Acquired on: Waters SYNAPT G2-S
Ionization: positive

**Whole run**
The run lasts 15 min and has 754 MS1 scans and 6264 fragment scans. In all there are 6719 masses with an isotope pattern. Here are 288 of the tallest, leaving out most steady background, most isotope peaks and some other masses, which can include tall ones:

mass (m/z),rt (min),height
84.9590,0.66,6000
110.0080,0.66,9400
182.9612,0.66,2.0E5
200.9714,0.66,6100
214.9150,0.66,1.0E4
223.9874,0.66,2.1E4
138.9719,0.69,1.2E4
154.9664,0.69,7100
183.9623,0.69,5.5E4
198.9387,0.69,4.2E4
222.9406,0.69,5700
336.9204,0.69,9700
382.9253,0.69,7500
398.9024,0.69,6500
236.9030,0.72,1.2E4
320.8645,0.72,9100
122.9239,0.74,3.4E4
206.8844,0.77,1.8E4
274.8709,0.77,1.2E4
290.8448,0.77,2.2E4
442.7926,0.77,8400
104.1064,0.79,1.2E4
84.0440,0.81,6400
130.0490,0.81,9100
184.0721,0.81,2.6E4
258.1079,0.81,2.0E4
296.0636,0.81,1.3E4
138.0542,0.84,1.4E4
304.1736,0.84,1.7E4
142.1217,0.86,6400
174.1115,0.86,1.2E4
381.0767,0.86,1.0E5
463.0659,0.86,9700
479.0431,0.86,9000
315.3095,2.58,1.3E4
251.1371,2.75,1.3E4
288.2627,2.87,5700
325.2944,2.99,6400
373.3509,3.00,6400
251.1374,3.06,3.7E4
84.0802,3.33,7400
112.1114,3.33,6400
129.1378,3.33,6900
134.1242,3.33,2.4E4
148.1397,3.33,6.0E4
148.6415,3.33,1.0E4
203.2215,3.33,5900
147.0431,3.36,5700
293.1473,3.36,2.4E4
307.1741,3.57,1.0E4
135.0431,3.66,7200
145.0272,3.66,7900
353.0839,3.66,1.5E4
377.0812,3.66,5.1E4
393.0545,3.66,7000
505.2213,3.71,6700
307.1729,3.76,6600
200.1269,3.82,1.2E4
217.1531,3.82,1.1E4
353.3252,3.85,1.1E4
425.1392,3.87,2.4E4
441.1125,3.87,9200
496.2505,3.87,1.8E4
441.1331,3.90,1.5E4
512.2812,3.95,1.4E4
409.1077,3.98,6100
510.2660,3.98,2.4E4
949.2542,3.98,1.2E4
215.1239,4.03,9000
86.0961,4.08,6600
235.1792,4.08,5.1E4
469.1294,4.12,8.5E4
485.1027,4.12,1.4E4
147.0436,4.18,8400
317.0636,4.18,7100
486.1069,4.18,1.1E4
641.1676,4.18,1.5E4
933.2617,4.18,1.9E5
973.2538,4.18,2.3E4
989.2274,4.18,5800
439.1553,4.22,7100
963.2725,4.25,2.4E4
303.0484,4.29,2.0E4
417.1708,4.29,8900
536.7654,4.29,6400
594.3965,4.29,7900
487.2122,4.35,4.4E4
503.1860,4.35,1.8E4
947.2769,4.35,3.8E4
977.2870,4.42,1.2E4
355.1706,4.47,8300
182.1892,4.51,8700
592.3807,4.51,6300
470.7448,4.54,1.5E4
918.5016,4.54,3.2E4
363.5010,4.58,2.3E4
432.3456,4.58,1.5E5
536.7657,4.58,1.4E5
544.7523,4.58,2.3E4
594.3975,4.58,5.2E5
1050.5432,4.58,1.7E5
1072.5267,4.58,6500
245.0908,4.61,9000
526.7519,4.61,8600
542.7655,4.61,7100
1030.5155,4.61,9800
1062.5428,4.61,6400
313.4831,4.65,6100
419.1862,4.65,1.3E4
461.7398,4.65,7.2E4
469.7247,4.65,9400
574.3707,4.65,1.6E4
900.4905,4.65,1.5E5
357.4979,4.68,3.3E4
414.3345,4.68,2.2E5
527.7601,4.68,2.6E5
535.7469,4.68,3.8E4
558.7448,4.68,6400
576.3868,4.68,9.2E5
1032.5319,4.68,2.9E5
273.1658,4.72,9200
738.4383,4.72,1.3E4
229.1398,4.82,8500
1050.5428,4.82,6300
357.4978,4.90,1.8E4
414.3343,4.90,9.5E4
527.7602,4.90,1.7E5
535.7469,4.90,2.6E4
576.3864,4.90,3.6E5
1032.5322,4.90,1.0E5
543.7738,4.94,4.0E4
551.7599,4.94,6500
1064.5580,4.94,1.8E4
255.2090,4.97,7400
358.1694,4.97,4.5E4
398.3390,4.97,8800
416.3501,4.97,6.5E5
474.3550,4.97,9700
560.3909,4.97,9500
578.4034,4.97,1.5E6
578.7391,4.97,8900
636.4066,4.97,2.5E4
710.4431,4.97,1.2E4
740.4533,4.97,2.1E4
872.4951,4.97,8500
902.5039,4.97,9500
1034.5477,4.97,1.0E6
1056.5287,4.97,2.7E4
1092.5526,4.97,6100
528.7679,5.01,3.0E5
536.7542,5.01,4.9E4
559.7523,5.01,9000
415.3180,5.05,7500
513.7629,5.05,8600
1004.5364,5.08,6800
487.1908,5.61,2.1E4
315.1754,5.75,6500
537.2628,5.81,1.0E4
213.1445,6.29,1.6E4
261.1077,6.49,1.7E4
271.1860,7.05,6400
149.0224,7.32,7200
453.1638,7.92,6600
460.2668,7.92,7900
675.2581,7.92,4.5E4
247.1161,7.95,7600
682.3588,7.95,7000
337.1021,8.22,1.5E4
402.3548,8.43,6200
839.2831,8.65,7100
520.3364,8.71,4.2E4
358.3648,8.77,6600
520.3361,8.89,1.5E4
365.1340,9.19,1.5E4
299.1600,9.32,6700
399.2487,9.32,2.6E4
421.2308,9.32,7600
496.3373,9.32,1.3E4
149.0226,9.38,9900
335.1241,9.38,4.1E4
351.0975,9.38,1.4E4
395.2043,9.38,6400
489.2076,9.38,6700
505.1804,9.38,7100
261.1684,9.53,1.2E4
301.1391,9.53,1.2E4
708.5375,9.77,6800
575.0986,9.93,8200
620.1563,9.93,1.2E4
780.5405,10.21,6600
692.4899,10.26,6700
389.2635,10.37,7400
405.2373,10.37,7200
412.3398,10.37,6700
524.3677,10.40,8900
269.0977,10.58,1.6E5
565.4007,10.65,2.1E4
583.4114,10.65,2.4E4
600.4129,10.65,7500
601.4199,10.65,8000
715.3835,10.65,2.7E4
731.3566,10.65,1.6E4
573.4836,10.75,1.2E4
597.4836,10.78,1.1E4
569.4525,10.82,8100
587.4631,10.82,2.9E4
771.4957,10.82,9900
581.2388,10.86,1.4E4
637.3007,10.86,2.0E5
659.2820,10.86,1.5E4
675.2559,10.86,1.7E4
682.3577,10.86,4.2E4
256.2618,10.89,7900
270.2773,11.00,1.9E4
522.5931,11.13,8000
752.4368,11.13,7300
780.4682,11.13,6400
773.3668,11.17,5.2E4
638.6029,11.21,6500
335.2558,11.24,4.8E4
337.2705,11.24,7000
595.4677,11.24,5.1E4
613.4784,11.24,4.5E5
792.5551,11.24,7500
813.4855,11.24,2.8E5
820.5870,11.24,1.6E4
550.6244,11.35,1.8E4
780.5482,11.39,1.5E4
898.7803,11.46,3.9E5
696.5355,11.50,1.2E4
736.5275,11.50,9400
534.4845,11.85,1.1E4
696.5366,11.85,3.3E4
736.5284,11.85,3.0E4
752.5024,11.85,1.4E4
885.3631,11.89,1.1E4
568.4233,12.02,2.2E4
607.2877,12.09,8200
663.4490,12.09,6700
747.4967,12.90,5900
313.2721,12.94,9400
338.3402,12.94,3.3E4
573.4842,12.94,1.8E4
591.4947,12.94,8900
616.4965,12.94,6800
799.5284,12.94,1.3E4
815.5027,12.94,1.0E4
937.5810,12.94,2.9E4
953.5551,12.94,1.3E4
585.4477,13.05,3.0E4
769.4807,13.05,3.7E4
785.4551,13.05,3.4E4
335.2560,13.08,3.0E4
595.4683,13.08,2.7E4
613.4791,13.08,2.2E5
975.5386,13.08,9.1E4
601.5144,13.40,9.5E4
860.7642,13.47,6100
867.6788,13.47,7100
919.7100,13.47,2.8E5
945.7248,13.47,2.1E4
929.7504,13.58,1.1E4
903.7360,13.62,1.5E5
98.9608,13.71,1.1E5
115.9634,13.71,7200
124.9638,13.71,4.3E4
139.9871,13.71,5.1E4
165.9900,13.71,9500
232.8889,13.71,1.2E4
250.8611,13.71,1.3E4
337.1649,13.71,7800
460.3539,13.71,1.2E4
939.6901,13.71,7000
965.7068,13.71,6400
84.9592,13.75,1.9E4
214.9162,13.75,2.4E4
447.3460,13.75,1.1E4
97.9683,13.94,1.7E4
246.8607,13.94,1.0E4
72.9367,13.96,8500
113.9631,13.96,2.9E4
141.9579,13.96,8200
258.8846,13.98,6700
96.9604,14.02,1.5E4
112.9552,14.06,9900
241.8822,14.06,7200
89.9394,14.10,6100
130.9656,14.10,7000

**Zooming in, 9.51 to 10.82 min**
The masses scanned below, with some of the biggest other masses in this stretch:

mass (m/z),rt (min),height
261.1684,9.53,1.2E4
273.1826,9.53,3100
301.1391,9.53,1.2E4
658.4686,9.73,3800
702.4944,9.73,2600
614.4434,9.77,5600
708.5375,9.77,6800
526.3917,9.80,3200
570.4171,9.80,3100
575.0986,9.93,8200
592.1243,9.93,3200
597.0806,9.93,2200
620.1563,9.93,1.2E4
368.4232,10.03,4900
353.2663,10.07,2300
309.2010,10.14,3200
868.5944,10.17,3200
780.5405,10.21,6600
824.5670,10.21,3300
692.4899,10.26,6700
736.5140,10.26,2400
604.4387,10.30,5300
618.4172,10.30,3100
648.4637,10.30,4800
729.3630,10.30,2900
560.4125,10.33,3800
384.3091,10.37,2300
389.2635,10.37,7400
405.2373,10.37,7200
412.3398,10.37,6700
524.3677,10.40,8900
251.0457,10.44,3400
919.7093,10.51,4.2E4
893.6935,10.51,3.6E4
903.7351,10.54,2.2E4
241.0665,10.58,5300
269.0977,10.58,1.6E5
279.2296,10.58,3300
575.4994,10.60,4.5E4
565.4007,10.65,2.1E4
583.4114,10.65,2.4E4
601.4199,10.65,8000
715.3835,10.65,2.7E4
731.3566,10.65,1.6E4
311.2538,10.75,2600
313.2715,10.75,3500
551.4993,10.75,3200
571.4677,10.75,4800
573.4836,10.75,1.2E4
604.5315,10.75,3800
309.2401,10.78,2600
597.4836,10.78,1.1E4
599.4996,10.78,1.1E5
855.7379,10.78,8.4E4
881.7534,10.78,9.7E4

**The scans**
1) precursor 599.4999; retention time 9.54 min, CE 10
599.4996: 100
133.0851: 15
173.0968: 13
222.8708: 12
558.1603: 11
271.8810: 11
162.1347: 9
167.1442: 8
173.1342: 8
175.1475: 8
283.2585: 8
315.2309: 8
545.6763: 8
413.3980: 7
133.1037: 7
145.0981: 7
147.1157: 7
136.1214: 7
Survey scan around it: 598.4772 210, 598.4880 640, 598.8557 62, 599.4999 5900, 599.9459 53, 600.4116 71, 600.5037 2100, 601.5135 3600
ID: Best ion formula, uncertain: C39H67O4+.

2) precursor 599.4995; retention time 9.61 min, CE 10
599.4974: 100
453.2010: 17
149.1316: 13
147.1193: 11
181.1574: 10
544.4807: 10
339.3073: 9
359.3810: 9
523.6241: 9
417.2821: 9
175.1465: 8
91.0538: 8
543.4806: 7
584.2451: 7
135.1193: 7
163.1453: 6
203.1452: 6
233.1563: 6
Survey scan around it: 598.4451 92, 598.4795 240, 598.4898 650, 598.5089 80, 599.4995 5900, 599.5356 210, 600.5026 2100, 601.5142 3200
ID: Best ion formula, uncertain: C39H67O4+. A better scan would help confirm this.

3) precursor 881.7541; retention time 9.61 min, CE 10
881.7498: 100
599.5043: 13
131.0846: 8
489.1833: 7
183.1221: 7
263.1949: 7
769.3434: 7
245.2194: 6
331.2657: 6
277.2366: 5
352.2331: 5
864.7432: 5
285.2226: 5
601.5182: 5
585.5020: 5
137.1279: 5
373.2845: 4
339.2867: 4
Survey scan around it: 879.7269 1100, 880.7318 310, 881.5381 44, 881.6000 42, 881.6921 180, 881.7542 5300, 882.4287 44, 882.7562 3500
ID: Best ion formula, uncertain: C57H101O6+.

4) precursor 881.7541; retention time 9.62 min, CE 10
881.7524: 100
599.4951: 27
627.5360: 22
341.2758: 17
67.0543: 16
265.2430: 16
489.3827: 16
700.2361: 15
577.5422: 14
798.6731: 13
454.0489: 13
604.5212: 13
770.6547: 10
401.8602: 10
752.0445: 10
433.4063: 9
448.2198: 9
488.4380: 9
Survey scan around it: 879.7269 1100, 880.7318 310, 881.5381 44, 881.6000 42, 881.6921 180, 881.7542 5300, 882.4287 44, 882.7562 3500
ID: Best ion formula, uncertain: C57H101O6+.

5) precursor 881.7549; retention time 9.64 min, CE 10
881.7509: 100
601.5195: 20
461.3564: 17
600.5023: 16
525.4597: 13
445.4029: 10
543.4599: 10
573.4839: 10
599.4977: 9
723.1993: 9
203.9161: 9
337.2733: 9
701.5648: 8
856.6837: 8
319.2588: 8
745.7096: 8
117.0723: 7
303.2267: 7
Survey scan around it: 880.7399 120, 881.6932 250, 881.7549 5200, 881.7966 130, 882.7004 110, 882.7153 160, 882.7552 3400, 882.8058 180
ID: Best ion formula, uncertain: C57H101O6+.

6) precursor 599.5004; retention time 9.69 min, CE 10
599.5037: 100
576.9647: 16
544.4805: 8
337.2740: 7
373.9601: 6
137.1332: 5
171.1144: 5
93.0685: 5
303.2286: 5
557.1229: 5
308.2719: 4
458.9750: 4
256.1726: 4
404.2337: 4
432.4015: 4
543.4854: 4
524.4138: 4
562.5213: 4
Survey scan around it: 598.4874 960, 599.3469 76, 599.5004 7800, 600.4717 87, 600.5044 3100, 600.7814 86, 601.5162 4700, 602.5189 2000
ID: Best ion formula, uncertain: C39H67O4+. A better scan would help confirm this.

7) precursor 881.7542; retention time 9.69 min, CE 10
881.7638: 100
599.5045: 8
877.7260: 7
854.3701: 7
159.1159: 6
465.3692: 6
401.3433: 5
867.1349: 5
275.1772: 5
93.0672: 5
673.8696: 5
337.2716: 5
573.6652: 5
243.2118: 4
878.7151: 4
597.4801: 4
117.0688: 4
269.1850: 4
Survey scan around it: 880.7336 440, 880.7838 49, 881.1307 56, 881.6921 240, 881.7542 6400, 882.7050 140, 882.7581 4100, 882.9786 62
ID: Formula: undetermined. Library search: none.

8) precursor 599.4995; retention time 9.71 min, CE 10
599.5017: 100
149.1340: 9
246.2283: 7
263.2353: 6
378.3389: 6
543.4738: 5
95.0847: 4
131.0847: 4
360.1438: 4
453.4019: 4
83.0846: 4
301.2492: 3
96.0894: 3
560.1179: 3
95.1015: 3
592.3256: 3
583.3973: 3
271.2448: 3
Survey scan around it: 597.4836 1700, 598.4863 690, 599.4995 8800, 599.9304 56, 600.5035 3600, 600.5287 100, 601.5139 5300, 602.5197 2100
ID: Best ion formula, uncertain: C39H67O4+.

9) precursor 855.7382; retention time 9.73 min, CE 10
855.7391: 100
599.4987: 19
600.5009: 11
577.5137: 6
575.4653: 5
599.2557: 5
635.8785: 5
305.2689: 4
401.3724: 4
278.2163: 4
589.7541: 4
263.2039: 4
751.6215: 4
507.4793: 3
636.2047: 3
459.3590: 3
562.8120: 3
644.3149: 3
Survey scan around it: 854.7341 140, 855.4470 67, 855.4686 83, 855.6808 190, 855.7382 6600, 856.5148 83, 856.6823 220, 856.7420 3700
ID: Best ion formula, uncertain: C55H99O6+.

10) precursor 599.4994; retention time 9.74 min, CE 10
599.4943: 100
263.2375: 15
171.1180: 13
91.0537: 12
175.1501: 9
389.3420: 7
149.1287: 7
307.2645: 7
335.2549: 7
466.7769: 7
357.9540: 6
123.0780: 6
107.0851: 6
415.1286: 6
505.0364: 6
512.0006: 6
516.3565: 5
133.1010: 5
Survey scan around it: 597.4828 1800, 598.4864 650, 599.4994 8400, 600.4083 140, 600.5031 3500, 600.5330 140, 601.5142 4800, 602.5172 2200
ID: Formula: undetermined. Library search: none.

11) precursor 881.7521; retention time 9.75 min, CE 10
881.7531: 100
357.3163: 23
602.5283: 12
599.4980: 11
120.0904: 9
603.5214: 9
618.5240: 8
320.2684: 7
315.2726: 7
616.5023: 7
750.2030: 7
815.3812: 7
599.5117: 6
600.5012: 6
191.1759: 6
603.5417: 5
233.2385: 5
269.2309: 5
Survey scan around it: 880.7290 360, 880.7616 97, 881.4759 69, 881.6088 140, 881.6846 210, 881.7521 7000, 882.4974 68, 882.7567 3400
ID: Best ion formula, uncertain: C57H101O6+.

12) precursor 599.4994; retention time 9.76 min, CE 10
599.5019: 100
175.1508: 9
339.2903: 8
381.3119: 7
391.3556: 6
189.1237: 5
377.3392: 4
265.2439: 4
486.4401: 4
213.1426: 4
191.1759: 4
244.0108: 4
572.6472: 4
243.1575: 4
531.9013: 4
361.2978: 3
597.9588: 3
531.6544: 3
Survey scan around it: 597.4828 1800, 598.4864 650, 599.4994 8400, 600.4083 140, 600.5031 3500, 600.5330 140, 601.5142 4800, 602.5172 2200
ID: Best ion formula, uncertain: C39H67O4+. A better scan would help confirm this.

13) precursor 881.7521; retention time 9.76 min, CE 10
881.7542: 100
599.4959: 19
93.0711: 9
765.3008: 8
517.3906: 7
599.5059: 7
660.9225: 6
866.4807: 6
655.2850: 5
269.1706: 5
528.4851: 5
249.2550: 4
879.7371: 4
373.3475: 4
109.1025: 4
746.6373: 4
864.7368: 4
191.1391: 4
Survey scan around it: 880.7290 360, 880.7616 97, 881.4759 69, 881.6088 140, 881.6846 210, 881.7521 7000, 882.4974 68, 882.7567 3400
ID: Best ion formula, uncertain: C57H101O6+. A better scan would help confirm this.

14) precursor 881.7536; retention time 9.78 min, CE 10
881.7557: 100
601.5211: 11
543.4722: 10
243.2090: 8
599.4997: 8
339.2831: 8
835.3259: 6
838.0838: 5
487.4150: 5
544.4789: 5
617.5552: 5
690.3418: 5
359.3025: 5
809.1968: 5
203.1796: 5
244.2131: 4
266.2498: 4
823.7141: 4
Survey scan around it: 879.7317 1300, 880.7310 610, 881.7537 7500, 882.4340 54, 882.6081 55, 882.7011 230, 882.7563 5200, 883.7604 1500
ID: Best ion formula, uncertain: C57H101O6+.

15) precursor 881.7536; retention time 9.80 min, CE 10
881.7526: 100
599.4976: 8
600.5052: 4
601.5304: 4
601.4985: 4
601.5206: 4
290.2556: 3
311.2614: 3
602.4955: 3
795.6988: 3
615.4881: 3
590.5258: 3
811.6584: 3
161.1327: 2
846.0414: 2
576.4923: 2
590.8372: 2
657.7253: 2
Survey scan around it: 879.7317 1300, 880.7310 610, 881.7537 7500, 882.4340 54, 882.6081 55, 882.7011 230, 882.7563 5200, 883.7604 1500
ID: Best ion formula, uncertain: C57H101O6+.

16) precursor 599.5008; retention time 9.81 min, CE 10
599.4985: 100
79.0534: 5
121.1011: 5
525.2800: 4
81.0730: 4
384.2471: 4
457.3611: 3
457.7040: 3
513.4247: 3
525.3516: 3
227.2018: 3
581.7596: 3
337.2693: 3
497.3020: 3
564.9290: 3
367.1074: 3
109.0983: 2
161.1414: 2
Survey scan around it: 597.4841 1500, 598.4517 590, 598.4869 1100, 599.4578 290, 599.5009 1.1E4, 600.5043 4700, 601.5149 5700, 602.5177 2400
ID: Best ion formula, uncertain: C39H67O4+. A better scan would help confirm this.

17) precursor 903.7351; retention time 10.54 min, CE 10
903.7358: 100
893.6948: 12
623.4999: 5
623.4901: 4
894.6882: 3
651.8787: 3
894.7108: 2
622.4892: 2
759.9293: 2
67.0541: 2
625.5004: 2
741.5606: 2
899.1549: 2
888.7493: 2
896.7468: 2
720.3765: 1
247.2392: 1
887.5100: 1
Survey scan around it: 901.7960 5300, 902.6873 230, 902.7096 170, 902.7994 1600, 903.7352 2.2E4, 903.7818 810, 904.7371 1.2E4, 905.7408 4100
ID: Best ion formula, uncertain: C57H100NaO6+. Another ion of the same compound would help confirm this.

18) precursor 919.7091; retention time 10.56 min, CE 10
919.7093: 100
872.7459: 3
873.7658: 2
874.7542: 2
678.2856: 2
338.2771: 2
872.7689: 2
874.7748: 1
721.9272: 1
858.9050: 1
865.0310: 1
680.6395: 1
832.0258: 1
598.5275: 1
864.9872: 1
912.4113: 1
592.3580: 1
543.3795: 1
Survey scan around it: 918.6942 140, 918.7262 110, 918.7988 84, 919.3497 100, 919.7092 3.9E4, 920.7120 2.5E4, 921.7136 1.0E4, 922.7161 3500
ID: Composition C57H100KO6+; not identified further. Another ion of the same compound would help confirm this.

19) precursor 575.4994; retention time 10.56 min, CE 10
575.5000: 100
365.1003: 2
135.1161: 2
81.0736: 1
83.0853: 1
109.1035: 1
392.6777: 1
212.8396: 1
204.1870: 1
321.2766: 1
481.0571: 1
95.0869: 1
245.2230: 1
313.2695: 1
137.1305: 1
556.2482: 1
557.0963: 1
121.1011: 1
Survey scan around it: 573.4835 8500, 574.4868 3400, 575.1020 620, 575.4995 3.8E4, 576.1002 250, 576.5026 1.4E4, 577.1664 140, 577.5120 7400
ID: Best ion formula, uncertain: C37H67O4+. A better scan would help confirm this.

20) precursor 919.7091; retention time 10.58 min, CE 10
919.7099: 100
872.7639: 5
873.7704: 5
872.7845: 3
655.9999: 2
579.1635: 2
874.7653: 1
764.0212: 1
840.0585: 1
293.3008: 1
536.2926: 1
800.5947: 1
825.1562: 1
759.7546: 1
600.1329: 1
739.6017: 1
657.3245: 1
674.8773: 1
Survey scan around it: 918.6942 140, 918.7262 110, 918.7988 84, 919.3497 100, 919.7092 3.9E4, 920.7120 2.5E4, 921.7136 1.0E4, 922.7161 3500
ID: Best ion formula, uncertain: C57H100KO6+. Another ion of the same compound would help confirm this.

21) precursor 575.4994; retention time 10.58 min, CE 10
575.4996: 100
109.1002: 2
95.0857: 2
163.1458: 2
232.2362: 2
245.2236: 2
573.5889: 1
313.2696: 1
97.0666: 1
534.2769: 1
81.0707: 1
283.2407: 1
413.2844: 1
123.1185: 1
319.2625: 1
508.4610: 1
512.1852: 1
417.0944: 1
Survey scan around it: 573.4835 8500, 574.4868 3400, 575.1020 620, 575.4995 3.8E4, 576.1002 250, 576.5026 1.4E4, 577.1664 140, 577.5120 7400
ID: Best ion formula, uncertain: C37H67O4+.

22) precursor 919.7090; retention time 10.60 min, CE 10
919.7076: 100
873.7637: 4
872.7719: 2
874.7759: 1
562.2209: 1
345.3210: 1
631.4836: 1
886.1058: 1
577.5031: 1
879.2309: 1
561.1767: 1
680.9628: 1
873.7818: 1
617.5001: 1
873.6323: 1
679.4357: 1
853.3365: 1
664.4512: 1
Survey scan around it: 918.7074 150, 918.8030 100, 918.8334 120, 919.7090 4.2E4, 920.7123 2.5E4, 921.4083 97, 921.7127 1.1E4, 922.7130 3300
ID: Best ion formula, uncertain: C57H100KO6+. Another ion of the same compound would help confirm this.

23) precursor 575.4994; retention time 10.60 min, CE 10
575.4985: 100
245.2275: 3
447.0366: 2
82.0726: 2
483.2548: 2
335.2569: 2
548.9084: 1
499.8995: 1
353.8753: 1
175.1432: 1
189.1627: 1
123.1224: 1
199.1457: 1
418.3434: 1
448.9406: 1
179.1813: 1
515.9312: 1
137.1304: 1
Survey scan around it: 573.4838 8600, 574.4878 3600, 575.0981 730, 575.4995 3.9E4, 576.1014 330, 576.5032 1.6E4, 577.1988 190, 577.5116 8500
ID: Best ion formula, uncertain: C37H67O4+.

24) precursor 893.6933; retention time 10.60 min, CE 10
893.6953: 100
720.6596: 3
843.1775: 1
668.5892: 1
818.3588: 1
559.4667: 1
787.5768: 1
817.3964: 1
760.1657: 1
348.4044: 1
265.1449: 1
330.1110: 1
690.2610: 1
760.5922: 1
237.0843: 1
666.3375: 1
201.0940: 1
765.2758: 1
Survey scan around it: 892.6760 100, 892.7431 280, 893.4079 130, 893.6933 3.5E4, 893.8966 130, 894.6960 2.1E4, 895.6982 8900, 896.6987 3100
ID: Best ion formula, uncertain: C55H98KO6+. Another ion of the same compound would help confirm this.

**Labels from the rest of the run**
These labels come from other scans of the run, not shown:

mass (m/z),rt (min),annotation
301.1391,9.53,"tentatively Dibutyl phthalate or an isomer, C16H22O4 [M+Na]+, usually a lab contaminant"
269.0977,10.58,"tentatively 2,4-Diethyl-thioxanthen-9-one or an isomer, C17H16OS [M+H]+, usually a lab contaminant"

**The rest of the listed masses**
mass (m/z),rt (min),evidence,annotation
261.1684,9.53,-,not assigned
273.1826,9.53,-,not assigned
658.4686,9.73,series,"probably a PEG-type polymer or detergent, in a series with steps of C2H4O"
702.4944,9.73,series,"probably a PEG-type polymer or detergent, in a series with steps of C2H4O"
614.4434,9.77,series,"probably a PEG-type polymer or detergent, in a series with steps of C2H4O"
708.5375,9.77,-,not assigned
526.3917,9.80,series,"probably a PEG-type polymer or detergent, in a series with steps of C2H4O"
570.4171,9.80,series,"probably a PEG-type polymer or detergent, in a series with steps of C2H4O"
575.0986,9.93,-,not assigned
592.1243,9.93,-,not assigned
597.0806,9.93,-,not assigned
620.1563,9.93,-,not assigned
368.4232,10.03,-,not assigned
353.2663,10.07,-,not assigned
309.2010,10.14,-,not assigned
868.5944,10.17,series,"probably a PEG-type polymer or detergent, in a series with steps of C2H4O"
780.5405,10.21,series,"probably a PEG-type polymer or detergent, in a series with steps of C2H4O"
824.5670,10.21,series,"probably a PEG-type polymer or detergent, in a series with steps of C2H4O"
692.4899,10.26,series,"probably a PEG-type polymer or detergent, in a series with steps of C2H4O"
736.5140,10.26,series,"probably a PEG-type polymer or detergent, in a series with steps of C2H4O"
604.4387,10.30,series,"probably a PEG-type polymer or detergent, in a series with steps of C2H4O"
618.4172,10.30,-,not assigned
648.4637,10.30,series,"probably a PEG-type polymer or detergent, in a series with steps of C2H4O"
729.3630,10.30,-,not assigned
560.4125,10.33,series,"probably a PEG-type polymer or detergent, in a series with steps of C2H4O"
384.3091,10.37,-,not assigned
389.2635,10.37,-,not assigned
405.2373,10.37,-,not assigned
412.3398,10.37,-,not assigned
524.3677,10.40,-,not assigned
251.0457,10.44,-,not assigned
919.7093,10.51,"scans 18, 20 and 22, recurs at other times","probably C57H100KO6+ (perhaps background, or a peak's tail)"
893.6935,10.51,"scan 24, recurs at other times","tentatively C55H98KO6+ (perhaps background, or a peak's tail)"
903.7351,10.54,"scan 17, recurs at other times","tentatively C57H100NaO6+ (perhaps background, or a peak's tail)"
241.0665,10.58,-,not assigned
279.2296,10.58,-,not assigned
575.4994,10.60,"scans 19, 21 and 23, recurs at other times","tentatively C37H67O4+ (perhaps background, or a peak's tail)"
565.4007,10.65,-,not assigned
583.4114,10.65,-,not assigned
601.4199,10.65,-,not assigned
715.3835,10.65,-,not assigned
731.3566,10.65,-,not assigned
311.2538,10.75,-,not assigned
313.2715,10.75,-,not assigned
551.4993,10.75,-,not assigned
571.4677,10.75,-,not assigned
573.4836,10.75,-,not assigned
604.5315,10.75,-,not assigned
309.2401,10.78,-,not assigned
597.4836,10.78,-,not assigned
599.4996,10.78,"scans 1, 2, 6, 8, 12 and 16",tentatively C39H67O4+
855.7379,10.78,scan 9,tentatively C55H99O6+
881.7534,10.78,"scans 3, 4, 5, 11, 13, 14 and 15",tentatively C57H101O6+